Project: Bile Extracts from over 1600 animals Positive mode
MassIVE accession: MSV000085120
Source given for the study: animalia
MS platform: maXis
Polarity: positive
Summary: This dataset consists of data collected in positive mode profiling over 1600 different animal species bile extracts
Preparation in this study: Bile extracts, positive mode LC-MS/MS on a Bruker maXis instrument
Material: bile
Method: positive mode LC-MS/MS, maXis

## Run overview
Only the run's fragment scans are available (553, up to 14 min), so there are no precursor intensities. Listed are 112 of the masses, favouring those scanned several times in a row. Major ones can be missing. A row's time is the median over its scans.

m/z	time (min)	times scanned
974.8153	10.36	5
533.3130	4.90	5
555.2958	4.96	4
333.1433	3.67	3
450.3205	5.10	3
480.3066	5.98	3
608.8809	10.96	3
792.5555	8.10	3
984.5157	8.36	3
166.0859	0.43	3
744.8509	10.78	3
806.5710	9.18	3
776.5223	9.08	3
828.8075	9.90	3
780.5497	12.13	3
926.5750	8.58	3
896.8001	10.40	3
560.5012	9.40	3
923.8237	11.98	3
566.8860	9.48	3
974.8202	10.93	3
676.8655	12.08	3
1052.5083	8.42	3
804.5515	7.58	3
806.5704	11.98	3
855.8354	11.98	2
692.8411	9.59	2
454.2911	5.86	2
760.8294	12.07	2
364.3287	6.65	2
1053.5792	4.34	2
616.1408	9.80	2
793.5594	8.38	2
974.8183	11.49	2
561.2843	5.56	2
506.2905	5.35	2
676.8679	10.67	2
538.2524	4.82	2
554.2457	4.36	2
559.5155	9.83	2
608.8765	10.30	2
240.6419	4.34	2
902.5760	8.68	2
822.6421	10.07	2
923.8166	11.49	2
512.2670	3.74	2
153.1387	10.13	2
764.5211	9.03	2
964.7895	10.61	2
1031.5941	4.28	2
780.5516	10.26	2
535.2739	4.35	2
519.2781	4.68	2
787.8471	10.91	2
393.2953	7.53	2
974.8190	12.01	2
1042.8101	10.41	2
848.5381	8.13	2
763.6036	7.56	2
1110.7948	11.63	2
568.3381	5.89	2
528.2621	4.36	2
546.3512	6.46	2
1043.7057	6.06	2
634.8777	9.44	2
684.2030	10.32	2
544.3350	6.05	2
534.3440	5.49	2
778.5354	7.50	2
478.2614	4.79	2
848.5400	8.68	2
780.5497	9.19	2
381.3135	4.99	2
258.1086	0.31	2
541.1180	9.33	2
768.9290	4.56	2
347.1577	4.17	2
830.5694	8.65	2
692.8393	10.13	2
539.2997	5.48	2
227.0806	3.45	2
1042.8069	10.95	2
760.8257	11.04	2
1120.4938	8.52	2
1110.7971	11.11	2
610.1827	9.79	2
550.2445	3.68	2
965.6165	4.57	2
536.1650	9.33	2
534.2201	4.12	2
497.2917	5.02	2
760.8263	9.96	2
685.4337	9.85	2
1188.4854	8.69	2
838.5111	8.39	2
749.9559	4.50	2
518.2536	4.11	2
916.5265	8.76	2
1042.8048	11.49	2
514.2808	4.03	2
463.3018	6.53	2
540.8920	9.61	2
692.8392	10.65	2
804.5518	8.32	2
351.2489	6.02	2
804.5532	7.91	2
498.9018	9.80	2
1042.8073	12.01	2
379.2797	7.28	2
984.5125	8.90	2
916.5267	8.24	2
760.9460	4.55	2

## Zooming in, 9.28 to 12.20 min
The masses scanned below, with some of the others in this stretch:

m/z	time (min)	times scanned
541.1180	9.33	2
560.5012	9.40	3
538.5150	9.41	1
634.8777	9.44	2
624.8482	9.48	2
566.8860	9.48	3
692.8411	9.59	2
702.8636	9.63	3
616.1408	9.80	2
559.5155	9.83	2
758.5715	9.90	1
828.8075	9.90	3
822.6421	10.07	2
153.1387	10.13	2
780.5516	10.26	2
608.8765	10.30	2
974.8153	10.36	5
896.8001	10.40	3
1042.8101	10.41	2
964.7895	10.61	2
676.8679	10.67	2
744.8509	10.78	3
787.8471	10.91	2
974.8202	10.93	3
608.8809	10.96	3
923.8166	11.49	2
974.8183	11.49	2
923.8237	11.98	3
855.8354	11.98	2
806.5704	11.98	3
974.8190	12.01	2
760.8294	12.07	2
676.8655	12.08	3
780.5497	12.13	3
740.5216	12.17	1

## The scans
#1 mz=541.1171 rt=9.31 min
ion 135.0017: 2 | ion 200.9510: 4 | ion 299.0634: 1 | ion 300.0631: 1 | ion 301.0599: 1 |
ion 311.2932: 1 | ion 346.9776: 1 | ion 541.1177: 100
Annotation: Likely siloxane background ion. This scan alone may not settle the call. Estimated probability 0.93.

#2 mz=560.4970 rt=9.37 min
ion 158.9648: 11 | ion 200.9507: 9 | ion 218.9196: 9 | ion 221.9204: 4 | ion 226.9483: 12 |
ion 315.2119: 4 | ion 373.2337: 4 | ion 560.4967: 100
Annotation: Likely inorganic or metal-containing ion. Estimated probability 0.80.

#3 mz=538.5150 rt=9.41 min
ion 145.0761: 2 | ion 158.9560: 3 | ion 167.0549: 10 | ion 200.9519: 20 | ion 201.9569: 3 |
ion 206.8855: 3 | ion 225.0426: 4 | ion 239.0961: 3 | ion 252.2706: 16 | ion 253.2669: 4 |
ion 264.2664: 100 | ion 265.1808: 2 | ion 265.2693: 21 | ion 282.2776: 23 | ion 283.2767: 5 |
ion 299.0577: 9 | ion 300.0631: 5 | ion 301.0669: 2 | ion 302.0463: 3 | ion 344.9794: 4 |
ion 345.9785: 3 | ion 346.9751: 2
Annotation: Tentatively the lipid Cer 34:1;O2 (C34H67NO3, [M+H]+). This scan alone may not settle the call. Estimated probability 0.52.
Peak assignments: 282.2776 C18H36NO+; 264.2664 C18H34N+; 252.2706 C17H34N+

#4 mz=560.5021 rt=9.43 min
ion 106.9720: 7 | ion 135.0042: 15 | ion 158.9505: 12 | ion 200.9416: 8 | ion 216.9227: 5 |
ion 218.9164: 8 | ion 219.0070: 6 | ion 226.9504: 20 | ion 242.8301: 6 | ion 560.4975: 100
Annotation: Comes out with scan 3, and the two masses fit one molecule, C34H67NO3, as [M+H]+ there and [M+Na]+ here. From this scan alone: Best ion formula, uncertain: C36H66NO3+. This scan alone may not settle the call.

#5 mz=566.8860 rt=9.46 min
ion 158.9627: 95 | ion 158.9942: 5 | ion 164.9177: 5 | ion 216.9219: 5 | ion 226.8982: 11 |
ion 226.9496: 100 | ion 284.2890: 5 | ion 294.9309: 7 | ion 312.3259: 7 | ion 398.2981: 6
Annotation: Likely salt cluster ion. Estimated probability 0.86.

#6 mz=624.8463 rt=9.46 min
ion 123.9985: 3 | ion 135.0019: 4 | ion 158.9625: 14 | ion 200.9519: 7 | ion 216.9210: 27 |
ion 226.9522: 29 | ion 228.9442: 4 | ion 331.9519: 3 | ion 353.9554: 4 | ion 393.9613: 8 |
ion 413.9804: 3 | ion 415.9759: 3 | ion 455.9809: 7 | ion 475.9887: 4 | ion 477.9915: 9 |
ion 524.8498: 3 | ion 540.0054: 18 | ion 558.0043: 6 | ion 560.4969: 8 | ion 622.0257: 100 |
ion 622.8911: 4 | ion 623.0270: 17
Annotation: Likely inorganic or metal-containing ion. This scan alone may not settle the call. Estimated probability 0.78.

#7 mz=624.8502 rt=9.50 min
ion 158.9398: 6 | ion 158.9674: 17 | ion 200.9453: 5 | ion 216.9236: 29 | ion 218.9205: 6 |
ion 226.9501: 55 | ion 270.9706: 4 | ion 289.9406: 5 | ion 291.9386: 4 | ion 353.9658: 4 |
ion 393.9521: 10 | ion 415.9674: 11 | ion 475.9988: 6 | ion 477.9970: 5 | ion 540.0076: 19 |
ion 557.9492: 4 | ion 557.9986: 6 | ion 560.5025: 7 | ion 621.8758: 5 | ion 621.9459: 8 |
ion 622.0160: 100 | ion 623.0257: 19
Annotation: Likely inorganic or metal-containing ion. This scan alone may not settle the call. Estimated probability 0.75.

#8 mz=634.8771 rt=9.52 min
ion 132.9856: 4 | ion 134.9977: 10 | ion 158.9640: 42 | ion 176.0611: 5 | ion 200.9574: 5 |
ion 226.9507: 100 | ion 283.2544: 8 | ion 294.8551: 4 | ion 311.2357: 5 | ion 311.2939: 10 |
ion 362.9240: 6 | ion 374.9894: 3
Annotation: Likely salt cluster ion. Estimated probability 0.80.

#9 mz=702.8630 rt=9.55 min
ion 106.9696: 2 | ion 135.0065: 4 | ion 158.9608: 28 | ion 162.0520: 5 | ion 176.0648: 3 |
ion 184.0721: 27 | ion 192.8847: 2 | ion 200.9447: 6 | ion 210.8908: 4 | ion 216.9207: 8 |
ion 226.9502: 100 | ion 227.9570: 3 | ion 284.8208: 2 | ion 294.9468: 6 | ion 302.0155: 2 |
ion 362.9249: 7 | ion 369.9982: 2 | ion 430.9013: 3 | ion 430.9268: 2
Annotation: Likely salt cluster ion. This scan alone may not settle the call. Estimated probability 0.67.

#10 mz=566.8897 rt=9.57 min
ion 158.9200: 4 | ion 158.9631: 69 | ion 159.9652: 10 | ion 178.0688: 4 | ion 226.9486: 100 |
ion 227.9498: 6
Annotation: Likely salt cluster ion. Estimated probability 0.86.

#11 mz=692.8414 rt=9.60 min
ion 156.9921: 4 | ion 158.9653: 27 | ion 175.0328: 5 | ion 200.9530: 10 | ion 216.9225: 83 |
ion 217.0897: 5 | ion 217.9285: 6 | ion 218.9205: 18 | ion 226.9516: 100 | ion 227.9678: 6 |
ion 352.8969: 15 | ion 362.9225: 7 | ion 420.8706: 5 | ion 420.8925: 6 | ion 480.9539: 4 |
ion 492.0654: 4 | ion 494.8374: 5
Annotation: Likely inorganic or metal-containing ion. Estimated probability 0.80.

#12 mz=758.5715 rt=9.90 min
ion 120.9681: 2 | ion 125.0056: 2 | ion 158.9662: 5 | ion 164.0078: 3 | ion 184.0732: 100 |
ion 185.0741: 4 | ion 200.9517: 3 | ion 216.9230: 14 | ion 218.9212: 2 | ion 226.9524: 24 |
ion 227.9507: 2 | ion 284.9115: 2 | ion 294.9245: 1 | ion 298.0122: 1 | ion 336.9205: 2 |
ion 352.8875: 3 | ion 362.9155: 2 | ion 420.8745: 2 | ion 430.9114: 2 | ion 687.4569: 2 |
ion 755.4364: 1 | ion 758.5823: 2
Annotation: [M+H]+ of PC 34:2, C42H80NO8P (rule-based lipid annotation).
Peak assignments: 184.0732 C5H15NO4P+

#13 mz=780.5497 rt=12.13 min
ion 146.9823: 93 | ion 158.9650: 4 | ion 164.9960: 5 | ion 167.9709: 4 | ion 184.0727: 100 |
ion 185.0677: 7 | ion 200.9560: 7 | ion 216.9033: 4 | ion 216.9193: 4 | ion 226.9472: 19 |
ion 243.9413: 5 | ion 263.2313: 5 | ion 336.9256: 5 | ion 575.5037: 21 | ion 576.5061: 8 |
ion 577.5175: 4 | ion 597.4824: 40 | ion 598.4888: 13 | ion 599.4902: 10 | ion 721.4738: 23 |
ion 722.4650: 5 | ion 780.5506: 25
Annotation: The ion is C42H80NNaO8P+. Estimated probability 0.97. Likely class: Glycerophospholipids.
Peak assignments: 780.5506 C42H80NNaO8P+ (precursor); 722.4650 C38H70NNaO8P+ (loss of C4H10); 721.4738 C39H71NaO8P+ (loss of C3H9N); 263.2313 C16H32NaO+

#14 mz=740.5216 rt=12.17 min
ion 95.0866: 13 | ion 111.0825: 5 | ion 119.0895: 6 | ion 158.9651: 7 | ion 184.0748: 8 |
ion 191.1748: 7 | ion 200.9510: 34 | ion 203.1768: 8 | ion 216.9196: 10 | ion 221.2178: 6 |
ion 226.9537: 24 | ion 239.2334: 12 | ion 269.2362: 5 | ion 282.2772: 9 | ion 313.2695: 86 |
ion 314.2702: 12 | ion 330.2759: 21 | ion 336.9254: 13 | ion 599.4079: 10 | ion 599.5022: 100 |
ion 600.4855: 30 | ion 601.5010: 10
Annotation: The ion is C41H75NO8P+.

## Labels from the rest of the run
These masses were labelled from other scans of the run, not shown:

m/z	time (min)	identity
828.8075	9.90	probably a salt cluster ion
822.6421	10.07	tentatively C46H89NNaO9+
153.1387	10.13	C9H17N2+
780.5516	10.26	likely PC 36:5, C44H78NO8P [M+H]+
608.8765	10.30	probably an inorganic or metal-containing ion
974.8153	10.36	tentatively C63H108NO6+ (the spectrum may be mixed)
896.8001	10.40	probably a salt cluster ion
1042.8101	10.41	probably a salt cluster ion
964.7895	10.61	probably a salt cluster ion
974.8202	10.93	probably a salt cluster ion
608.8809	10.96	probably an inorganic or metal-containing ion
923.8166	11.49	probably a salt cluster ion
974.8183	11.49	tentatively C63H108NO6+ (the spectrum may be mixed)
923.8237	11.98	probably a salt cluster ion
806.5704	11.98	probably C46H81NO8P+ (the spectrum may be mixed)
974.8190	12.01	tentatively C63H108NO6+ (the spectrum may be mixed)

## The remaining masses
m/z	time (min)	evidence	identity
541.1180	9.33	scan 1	probably a siloxane background ion
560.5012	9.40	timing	probably [M+Na]+ of the molecule that gives 538.5150 (tentatively Cer 34:1;O2)
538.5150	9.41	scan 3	tentatively Cer 34:1;O2, C34H67NO3 [M+H]+
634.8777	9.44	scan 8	probably a salt cluster ion
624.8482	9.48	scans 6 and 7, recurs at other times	probably an inorganic or metal-containing ion (perhaps background, or a peak's tail)
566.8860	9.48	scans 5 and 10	probably a salt cluster ion
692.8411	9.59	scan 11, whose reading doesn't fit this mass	not assigned
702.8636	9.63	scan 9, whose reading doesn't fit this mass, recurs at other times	not assigned (perhaps background, or a peak's tail)
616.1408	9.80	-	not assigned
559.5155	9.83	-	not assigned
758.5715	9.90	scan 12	PC 34:2, C42H80NO8P [M+H]+
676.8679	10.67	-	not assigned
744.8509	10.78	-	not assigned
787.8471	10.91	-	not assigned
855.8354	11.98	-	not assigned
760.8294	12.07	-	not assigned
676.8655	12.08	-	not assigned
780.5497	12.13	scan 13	C42H80NNaO8P+
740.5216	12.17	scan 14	probably C41H75NO8P+

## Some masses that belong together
- At 9.41 min, 2 masses probably come from one molecule, tentatively Cer 34:1;O2 (C34H67NO3): 538.5150 [M+H]+ and 560.5012 [M+Na]+.